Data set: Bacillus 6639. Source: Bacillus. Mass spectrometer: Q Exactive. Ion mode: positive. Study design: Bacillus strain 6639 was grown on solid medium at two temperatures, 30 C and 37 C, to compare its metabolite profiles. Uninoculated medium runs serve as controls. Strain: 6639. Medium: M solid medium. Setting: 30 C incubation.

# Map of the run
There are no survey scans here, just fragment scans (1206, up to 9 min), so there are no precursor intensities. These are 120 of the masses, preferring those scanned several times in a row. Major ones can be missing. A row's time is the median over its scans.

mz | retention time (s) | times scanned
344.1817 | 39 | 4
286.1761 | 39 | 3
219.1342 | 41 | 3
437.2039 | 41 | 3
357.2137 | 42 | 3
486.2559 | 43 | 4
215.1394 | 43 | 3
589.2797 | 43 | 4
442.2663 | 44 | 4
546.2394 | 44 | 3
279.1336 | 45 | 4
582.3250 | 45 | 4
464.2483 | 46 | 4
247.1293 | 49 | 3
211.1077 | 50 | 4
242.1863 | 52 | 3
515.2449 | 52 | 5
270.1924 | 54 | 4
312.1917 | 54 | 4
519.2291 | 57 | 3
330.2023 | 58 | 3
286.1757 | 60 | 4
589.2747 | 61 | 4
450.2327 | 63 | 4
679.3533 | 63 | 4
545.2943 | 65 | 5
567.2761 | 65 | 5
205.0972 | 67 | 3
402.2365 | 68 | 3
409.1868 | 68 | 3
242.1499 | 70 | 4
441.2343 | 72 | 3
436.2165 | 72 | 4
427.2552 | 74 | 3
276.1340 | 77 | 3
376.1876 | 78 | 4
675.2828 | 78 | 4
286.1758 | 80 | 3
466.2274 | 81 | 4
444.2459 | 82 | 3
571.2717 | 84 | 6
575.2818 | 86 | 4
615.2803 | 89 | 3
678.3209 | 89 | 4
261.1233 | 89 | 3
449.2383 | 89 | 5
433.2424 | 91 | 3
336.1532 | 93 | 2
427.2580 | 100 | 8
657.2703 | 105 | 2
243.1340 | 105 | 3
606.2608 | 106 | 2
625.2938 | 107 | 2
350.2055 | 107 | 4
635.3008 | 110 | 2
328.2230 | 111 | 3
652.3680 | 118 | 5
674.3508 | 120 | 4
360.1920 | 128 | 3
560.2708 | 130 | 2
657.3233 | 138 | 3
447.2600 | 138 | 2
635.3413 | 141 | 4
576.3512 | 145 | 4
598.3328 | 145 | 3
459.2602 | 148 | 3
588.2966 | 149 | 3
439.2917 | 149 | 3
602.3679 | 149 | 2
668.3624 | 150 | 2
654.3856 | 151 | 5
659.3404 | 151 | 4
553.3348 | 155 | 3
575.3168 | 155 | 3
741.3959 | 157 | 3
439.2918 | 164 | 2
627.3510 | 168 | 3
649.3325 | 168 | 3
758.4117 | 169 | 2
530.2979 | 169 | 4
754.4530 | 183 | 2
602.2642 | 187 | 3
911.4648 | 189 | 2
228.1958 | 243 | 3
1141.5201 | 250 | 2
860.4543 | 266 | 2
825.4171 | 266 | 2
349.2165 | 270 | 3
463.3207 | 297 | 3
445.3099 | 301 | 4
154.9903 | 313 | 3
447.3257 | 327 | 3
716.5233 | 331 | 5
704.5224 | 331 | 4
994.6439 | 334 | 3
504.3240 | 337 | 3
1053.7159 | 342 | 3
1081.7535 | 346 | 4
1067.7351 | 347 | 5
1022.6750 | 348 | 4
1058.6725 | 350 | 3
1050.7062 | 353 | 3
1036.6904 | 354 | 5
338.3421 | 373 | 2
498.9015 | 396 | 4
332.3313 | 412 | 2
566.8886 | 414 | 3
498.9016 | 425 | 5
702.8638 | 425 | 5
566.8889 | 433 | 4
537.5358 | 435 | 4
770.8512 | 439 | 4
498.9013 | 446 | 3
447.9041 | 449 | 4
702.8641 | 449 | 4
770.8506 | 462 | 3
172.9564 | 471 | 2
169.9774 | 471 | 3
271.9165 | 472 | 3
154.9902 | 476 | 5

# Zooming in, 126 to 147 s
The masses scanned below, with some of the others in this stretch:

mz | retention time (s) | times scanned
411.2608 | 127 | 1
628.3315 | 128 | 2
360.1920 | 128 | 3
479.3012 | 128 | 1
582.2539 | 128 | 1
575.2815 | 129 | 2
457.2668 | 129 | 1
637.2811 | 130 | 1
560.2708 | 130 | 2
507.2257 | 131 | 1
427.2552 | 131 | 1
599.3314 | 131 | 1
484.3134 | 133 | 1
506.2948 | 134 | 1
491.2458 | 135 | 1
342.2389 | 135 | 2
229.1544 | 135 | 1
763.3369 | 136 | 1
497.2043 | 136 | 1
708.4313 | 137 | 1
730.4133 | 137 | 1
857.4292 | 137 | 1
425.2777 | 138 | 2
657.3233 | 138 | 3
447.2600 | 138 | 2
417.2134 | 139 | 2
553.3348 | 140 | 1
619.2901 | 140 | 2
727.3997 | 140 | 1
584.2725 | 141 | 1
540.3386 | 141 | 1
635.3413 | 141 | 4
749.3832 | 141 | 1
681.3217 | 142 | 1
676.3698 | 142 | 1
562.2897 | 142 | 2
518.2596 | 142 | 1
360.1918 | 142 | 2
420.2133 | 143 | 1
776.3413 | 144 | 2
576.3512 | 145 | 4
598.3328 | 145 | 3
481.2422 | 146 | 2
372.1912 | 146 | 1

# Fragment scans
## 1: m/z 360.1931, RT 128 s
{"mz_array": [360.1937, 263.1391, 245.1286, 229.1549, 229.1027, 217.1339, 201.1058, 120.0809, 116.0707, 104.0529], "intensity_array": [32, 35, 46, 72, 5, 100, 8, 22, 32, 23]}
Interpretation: Likely Pro-Phe-Pro, O=C(NC(Cc1ccccc1)C(=O)N1CCCC1C(=O)O)C1CCCN1 or a close isomer (C19H25N3O4, [M+H]+).
Annotated peaks:
  360.1937 C19H26N3O4+ (precursor)
  263.1391 C14H19N2O3+ (loss of C5H7NO)
  245.1286 C14H17N2O2+ (loss of C5H9NO2)
  229.1549 C11H21N2O3+ (loss of C8H5NO)
  217.1339 C13H17N2O+ (loss of C6H9NO3)
  120.0809 C8H10N+
  116.0707 C5H10NO2+

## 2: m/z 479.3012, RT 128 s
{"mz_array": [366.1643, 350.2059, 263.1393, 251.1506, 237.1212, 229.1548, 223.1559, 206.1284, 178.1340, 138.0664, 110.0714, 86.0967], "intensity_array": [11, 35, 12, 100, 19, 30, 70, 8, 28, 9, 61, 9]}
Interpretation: Fragments with one fitting formula: 138.0664 C6H8N3O+, 110.0714 C5H8N3+, 86.0967 C5H12N+.

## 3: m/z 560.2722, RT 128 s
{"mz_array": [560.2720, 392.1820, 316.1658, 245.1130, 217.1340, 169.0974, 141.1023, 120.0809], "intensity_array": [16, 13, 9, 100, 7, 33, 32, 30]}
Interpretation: Likely CC(N)C(=O)N1CCCC1C(=O)NC(Cc1ccccc1)C(=O)N1CCCC1C(=O)NC(CCC(=O)O)C(=O)O or a close isomer (C27H37N5O8, [M+H]+). Class: Polypeptides.
Annotated peaks:
  560.2720 C27H38N5O8+ (precursor)
  392.1820 C19H26N3O6+ (loss of C8H12N2O2)
  316.1658 C17H22N3O3+
  245.1130 C10H17N2O5+
  217.1340 C13H17N2O+
  169.0974 C8H13N2O2+
  141.1023 C7H13N2O+
  120.0809 C8H10N+

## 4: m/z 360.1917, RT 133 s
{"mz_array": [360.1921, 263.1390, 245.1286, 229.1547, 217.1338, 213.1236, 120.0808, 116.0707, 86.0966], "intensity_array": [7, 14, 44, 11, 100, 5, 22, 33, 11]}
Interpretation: Likely Pro-Phe-Pro, O=C(NC(Cc1ccccc1)C(=O)N1CCCC1C(=O)O)C1CCCN1 or a close isomer (C19H25N3O4, [M+H]+).
Annotated peaks:
  360.1921 C19H26N3O4+ (precursor)
  263.1390 C14H19N2O3+ (loss of C5H7NO)
  245.1286 C14H17N2O2+ (loss of C5H9NO2)
  229.1547 C11H21N2O3+ (loss of C8H5NO)
  217.1338 C13H17N2O+ (loss of C6H9NO3)
  213.1236 C10H17N2O3+ (loss of C9H9NO)
  120.0808 C8H10N+
  116.0707 C5H10NO2+
  86.0966 C5H12N+

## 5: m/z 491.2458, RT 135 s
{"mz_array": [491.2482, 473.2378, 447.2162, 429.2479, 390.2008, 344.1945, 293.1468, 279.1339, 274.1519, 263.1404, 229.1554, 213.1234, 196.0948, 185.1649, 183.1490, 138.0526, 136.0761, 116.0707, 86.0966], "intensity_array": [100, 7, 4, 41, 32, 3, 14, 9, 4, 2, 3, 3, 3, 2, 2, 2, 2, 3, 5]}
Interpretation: Ranked ion formulas (unconfirmed): C22H36N4NaO7+ 0.09. Fragments with one fitting formula: 136.0761 C8H10NO+, 116.0707 C5H10NO2+, 86.0966 C5H12N+.

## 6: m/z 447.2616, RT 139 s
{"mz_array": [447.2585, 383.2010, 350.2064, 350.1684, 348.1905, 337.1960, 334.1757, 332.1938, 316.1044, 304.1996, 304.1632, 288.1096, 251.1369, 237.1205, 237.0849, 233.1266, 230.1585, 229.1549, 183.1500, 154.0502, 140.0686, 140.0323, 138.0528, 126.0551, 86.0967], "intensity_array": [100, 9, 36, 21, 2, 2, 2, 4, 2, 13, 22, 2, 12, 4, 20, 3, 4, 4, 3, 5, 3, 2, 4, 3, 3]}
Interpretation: Fragments with one fitting formula: 154.0502 C7H8NO3+, 126.0551 C6H8NO2+, 86.0967 C5H12N+.

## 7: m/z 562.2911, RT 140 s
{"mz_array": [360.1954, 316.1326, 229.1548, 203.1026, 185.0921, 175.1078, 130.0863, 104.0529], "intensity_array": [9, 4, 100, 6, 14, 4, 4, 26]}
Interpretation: Ion C24H44N5O8S+, likely [M+H]+ of C24H43N5O8S; structure open.
Structure candidates for C24H43N5O8S [M+H]+, most likely first:
  7% CSCCC(NC(=O)C(NC(=O)C(N)C(C)O)C(C)O)C(=O)N1CCCC1C(=O)NC(CC(C)C)C(=O)O (in silico)
  5% CCC(C)C(NC(=O)C1CCCN1C(=O)C(CCSC)NC(=O)C(NC(=O)C(N)C(C)O)C(C)O)C(=O)O (in silico)
  88% something else
Annotated peaks:
  360.1954 C16H30N3O4S+
  316.1326 C13H22N3O4S+
  229.1548 C11H21N2O3+
  203.1026 C8H15N2O4+
  185.0921 C8H13N2O3+
  175.1078 C7H15N2O3+
  130.0863 C6H12NO2+
  104.0529 C4H10NS+

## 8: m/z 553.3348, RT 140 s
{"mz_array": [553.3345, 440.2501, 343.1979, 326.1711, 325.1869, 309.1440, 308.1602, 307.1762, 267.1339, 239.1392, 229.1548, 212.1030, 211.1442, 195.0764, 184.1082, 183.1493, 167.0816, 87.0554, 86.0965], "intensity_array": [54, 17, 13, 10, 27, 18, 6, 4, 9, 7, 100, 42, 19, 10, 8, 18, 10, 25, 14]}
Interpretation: Ion C26H45N6O7+, likely [M+H]+ of C26H44N6O7; structure open.
Annotated peaks:
  553.3345 C26H45N6O7+ (precursor)
  440.2501 C20H34N5O6+ (loss of C6H11NO)
  343.1979 C15H27N4O5+
  326.1711 C15H24N3O5+
  325.1869 C15H25N4O4+
  309.1440 C15H21N2O5+
  308.1602 C15H22N3O4+
  267.1339 C13H19N2O4+
  239.1392 C12H19N2O3+
  229.1548 C11H21N2O3+
  212.1030 C9H14N3O3+
  211.1442 C11H19N2O2+
  195.0764 C9H11N2O3+
  184.1082 C8H14N3O2+
  183.1493 C10H19N2O+
  167.0816 C8H11N2O2+
  87.0554 C3H7N2O+
  86.0965 C5H12N+

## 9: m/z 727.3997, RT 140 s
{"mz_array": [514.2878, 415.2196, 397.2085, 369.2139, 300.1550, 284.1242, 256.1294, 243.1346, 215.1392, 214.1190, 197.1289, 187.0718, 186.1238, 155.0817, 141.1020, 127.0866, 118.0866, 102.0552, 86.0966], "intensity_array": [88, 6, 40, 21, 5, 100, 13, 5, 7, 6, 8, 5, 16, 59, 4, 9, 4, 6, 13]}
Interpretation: Ion C32H55N8O11+, likely [M+H]+ of C32H54N8O11; structure open. Class: Carboxylic acids and derivatives.
Structure candidates for C32H54N8O11 [M+H]+, most likely first:
  8% CCC(C)C(NC(=O)C(CCC(=O)O)NC(=O)CNC(=O)C1CCCN1C(=O)C(NC(=O)C(N)CC(N)=O)C(C)C)C(=O)NC(C(=O)O)C(C)C (in silico)
  3% CC(C)CC(NC(=O)C(CCC(=O)O)NC(=O)CNC(=O)C1CCCN1C(=O)C(NC(=O)C(N)CC(N)=O)C(C)C)C(=O)NC(C(=O)O)C(C)C (in silico)
  89% something else
Annotated peaks:
  514.2878 C23H40N5O8+
  300.1550 C13H22N3O5+
  284.1242 C12H18N3O5+
  256.1294 C11H18N3O4+
  215.1392 C10H19N2O3+
  214.1190 C9H16N3O3+
  197.1289 C10H17N2O2+
  187.0718 C7H11N2O4+
  186.1238 C8H16N3O2+
  155.0817 C7H11N2O2+
  141.1020 C7H13N2O+
  127.0866 C6H11N2O+
  118.0866 C5H12NO2+
  102.0552 C4H8NO2+
  86.0966 C5H12N+

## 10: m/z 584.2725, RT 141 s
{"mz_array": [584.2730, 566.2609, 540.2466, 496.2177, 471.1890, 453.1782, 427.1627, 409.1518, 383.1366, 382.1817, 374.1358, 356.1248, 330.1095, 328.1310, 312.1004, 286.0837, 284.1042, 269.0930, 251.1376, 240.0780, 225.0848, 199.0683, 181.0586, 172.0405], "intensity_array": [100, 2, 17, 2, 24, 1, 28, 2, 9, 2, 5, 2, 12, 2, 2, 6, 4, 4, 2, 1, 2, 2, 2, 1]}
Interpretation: Comes out with scan 7, and together they fit one molecule, C24H43N5O8S, as [M+H]+ there and [M+Na]+ here. So this ion is probably C24H43N5NaO8S+.
Annotated peaks:
  584.2730 C24H43N5NaO8S+ (precursor)
  566.2609 C24H41N5NaO7S+ (loss of H2O)
  540.2466 C22H39N5NaO7S+ (loss of C2H4O)
  471.1890 C18H32N4NaO7S+ (loss of C6H11NO)
  453.1782 C18H30N4NaO6S+ (loss of C6H13NO2)
  427.1627 C16H28N4NaO6S+ (loss of C8H15NO2)
  409.1518 C16H26N4NaO5S+ (loss of C8H17NO3)
  383.1366 C14H24N4NaO5S+
  330.1095 C11H21N3NaO5S+
  328.1310 C12H23N3NaO4S+
  251.1376 C11H20N2NaO3+
  225.0848 C8H14N2NaO4+
  181.0586 C6H10N2NaO3+
  172.0405 C5H11NNaO2S+

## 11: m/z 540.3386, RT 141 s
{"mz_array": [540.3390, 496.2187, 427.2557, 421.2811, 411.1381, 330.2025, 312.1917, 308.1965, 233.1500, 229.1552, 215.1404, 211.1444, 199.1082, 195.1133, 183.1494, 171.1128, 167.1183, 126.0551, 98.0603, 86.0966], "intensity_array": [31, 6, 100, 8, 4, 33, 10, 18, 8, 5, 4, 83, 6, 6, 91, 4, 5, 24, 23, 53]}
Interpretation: Ion C26H46N5O7+, likely [M+H]+ of C26H45N5O7; structure open.
Structure candidates for C26H45N5O7 [M+H]+, most likely first:
  46% CCC(C)C(N)C(=O)N1CCCC1C(=O)N1CCCC1C(=O)NC(CC(C)C)C(=O)NC(C(=O)O)C(C)O
  4% CCC(C)C(N)C(=O)N1CCCC1C(=O)N1CCCC1C(=O)NC(C(=O)NC(C(=O)O)C(C)O)C(C)CC (in silico)
  3% CC(C)CC(N)C(=O)N1CCCC1C(=O)N1CCCC1C(=O)NC(CC(C)C)C(=O)NC(C(=O)O)C(C)O (in silico)
  47% something else
Annotated peaks:
  540.3390 C26H46N5O7+ (precursor)
  427.2557 C20H35N4O6+ (loss of C6H11NO)
  421.2811 C22H37N4O4+ (loss of C4H9NO3)
  330.2025 C15H28N3O5+
  312.1917 C15H26N3O4+
  308.1965 C16H26N3O3+
  233.1500 C10H21N2O4+
  229.1552 C11H21N2O3+
  211.1444 C11H19N2O2+
  199.1082 C9H15N2O3+
  195.1133 C10H15N2O2+
  183.1494 C10H19N2O+
  171.1128 C8H15N2O2+
  167.1183 C9H15N2O+
  126.0551 C6H8NO2+
  98.0603 C5H8NO+
  86.0966 C5H12N+

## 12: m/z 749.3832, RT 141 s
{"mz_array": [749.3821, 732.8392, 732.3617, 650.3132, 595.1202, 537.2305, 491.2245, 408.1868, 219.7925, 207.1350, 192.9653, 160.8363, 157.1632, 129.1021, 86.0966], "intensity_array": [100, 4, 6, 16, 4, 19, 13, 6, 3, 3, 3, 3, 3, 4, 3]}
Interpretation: Appears at about the same time as scan 9, and the two masses fit one molecule, C32H54N8O11, as [M+H]+ there and [M+Na]+ here. So this ion is probably C32H54N8NaO11+.
Annotated peaks:
  749.3821 C32H54N8NaO11+ (precursor)
  129.1021 C6H13N2O+
  86.0966 C5H12N+

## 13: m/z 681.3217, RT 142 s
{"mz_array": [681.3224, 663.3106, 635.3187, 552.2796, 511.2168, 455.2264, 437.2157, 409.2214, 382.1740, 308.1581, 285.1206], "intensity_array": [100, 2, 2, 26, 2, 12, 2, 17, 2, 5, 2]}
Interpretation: [M+Na]+ of C32H46N6O9; a weak lead is CC(NC(=O)C(N)C(C)C)C(=O)N1CCCC1C(=O)NC(Cc1ccccc1)C(=O)N1CCCC1C(=O)NC(CCC(=O)O)C(=O)O or something close to it.
Structure candidates for C32H46N6O9 [M+Na]+, most likely first:
  35% CC(NC(=O)C(N)C(C)C)C(=O)N1CCCC1C(=O)NC(Cc1ccccc1)C(=O)N1CCCC1C(=O)NC(CCC(=O)O)C(=O)O
  65% something else
Annotated peaks:
  681.3224 C32H46N6NaO9+ (precursor)
  663.3106 C32H44N6NaO8+ (loss of H2O)
  635.3187 C31H44N6NaO7+ (loss of CH2O2)
  552.2796 C27H39N5NaO6+ (loss of C5H7NO3)
  382.1740 C19H25N3NaO4+
  308.1581 C13H23N3NaO4+

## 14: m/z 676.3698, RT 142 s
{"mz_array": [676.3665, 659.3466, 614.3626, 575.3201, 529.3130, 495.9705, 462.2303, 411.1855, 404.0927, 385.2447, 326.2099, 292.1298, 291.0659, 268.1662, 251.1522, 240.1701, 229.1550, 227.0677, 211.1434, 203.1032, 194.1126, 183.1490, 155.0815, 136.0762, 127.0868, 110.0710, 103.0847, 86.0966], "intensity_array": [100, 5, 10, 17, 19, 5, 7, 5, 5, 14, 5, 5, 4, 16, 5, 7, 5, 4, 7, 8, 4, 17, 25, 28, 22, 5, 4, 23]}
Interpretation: Ion C32H50N7O9+, likely [M+H]+ of C32H49N7O9; structure open.
Structure candidates for C32H49N7O9 [M+H]+, most likely first:
  11% CC(C)CC(NC(=O)C1CCCN1C(=O)CNC(=O)C(CCC(N)=O)NC(=O)C(N)Cc1ccc(O)cc1)C(=O)NC(C(=O)O)C(C)C (in silico)
  89% something else
Annotated peaks:
  676.3665 C32H50N7O9+ (precursor)
  575.3201 C28H43N6O7+ (loss of C4H7NO2)
  462.2303 C17H32N7O8+
  411.1855 C16H25N7O6+•
  326.2099 C17H24N7+
  268.1662 C13H22N3O3+
  251.1522 C14H21NO3+•
  240.1701 C12H22N3O2+
  229.1550 C11H21N2O3+
  227.0677 C10H7N6O+
  211.1434 C11H19N2O2+
  183.1490 C10H19N2O+
  155.0815 C7H11N2O2+
  136.0762 C8H10NO+
  127.0868 C6H11N2O+
  110.0710 C5H8N3+
  86.0966 C5H12N+

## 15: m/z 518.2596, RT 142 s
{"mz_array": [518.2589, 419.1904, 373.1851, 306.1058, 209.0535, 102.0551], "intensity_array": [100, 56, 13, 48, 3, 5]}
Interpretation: Ion C23H37N5NaO7+, likely [M+Na]+ of C23H37N5O7; structure open. Class: Polypeptides.
Structure candidates for C23H37N5O7 [M+Na]+, most likely first:
  15% CCC(C)C(NC(=O)C1CCCN1C(=O)CNC(=O)C1CCC(=O)N1)C(=O)NC(C(=O)O)C(C)C (in silico)
  7% CC(C)CC(NC(=O)C1CCCN1C(=O)CNC(=O)C1CCC(=O)N1)C(=O)NC(C(=O)O)C(C)C (in silico)
  78% something else
Annotated peaks:
  518.2589 C23H37N5NaO7+ (precursor)
  419.1904 C18H28N4NaO6+ (loss of C5H9NO)
  373.1851 C17H26N4NaO4+ (loss of C6H11NO3)
  209.0535 C7H10N2NaO4+
  102.0551 C4H8NO2+

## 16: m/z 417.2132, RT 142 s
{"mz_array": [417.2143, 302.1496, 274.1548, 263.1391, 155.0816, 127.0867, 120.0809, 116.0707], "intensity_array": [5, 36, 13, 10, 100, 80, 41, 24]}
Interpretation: Ion C21H29N4O5+, likely [M+H]+ of C21H28N4O5; structure open. Class: Polypeptides.
Structure candidates for C21H28N4O5 [M+H]+, most likely first:
  21% NCC(=O)N1CCCC1C(=O)NC(Cc1ccccc1)C(=O)N1CCCC1C(=O)O (in silico)
  79% something else
Annotated peaks:
  417.2143 C21H29N4O5+ (precursor)
  302.1496 C16H20N3O3+ (loss of C5H9NO2)
  274.1548 C15H20N3O2+ (loss of C6H9NO3)
  263.1391 C14H19N2O3+ (loss of C7H10N2O2)
  155.0816 C7H11N2O2+
  127.0867 C6H11N2O+
  120.0809 C8H10N+
  116.0707 C5H10NO2+

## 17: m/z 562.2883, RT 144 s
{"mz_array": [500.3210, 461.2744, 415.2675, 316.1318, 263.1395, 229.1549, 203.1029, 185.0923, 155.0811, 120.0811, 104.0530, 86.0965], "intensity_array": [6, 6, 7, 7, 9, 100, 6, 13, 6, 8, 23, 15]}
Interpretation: Ion C24H44N5O8S+, likely [M+H]+ of C24H43N5O8S; structure open.
Annotated peaks:
  461.2744 C24H37N4O5+
  316.1318 C13H22N3O4S+
  263.1395 C14H19N2O3+
  229.1549 C11H21N2O3+
  203.1029 C8H15N2O4+
  185.0923 C8H13N2O3+
  155.0811 C7H11N2O2+
  120.0811 C8H10N+
  104.0530 C4H10NS+
  86.0965 C5H12N+

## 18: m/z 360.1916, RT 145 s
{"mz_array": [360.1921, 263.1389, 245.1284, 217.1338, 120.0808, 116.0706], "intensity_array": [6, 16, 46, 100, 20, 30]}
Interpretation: Composition C19H26N3O4+; not identified further.
Annotated peaks:
  360.1921 C19H26N3O4+ (precursor)
  263.1389 C14H19N2O3+ (loss of C5H7NO)
  245.1284 C14H17N2O2+ (loss of C5H9NO2)
  217.1338 C13H17N2O+ (loss of C6H9NO3)
  120.0808 C8H10N+
  116.0706 C5H10NO2+

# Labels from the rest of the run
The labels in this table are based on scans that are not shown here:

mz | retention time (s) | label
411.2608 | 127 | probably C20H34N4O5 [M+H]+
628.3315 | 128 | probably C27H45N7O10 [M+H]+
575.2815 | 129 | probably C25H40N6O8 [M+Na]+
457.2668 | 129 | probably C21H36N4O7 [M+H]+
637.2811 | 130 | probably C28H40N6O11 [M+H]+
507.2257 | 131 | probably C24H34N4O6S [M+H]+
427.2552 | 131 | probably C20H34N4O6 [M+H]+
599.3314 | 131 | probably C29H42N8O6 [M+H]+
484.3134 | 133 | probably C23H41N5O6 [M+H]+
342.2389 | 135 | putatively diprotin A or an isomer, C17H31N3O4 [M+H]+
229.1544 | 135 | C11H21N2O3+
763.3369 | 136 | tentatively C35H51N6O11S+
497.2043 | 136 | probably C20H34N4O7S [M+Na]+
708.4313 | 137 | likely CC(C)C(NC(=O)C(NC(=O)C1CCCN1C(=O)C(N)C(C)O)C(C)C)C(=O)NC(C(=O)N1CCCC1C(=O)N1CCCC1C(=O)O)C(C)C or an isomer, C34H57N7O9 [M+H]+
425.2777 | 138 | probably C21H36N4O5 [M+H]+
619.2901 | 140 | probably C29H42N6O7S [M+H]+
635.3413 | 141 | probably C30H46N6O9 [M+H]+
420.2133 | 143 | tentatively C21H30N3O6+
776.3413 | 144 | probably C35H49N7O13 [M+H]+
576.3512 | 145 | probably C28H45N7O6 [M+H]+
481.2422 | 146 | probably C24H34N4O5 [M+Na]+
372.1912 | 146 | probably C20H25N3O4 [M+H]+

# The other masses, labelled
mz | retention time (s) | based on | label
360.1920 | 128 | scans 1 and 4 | likely Pro-Phe-Pro or an isomer, C19H25N3O4 [M+H]+
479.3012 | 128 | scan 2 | unassigned
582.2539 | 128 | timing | probably [M+Na]+ of the molecule that gives 560.2708 (C27H37N5O8)
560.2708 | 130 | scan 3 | likely CC(N)C(=O)N1CCCC1C(=O)NC(Cc1ccccc1)C(=O)N1CCCC1C(=O)NC(CCC(=O)O)C(=O)O or an isomer, C27H37N5O8 [M+H]+
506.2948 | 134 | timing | probably [M+Na]+ of the molecule that gives 484.3134 (C23H41N5O6)
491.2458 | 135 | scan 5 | unassigned
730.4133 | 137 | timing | probably [M+Na]+ of the molecule that gives 708.4313 (C34H57N7O9)
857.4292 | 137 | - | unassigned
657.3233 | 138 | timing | probably [M+Na]+ of the molecule that gives 635.3413 (C30H46N6O9)
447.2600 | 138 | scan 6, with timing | probably [M+Na]+ of the molecule that gives 425.2777 (C21H36N4O5)
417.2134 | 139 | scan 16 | probably C21H28N4O5 [M+H]+
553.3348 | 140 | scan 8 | probably C26H44N6O7 [M+H]+
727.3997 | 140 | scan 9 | probably C32H54N8O11 [M+H]+
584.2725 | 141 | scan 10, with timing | probably [M+Na]+ of the molecule that gives 562.2897 (C24H43N5O8S)
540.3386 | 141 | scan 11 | probably C26H45N5O7 [M+H]+
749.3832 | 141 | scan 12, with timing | probably [M+Na]+ of the molecule that gives 727.3997 (C32H54N8O11)
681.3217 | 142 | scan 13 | tentatively CC(NC(=O)C(N)C(C)C)C(=O)N1CCCC1C(=O)NC(Cc1ccccc1)C(=O)N1CCCC1C(=O)NC(CCC(=O)O)C(=O)O or an isomer, C32H46N6O9 [M+Na]+
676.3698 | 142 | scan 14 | probably C32H49N7O9 [M+H]+
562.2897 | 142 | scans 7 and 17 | probably C24H43N5O8S [M+H]+
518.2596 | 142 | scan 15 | probably C23H37N5O7 [M+Na]+
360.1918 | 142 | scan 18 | C19H26N3O4+
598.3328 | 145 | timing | probably [M+Na]+ of the molecule that gives 576.3512 (C28H45N7O6)

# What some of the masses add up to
- At 130 s, 2 masses probably come from one molecule, likely CC(N)C(=O)N1CCCC1C(=O)NC(Cc1ccccc1)C(=O)N1CCCC1C(=O)NC(CCC(=O)O)C(=O)O or an isomer (C27H37N5O8): 560.2708 [M+H]+ and 582.2539 [M+Na]+.
- At 133 s, 2 masses probably come from one molecule, C23H41N5O6: 484.3134 [M+H]+ and 506.2948 [M+Na]+.
- At 137 s, 2 masses probably come from one molecule, likely CC(C)C(NC(=O)C(NC(=O)C1CCCN1C(=O)C(N)C(C)O)C(C)C)C(=O)NC(C(=O)N1CCCC1C(=O)N1CCCC1C(=O)O)C(C)C or an isomer (C34H57N7O9): 708.4313 [M+H]+ and 730.4133 [M+Na]+.
- At 138 s, 2 masses probably come from one molecule, C21H36N4O5: 425.2777 [M+H]+ and 447.2600 [M+Na]+.
- At 140 s, 2 masses probably come from one molecule, C32H54N8O11: 727.3997 [M+H]+ and 749.3832 [M+Na]+.
- At 141 s, 2 masses probably come from one molecule, C30H46N6O9: 635.3413 [M+H]+ and 657.3233 [M+Na]+.
- At 142 s, 2 masses probably come from one molecule, C24H43N5O8S: 562.2897 [M+H]+ and 584.2725 [M+Na]+.
- At 145 s, 2 masses probably come from one molecule, C28H45N7O6: 576.3512 [M+H]+ and 598.3328 [M+Na]+.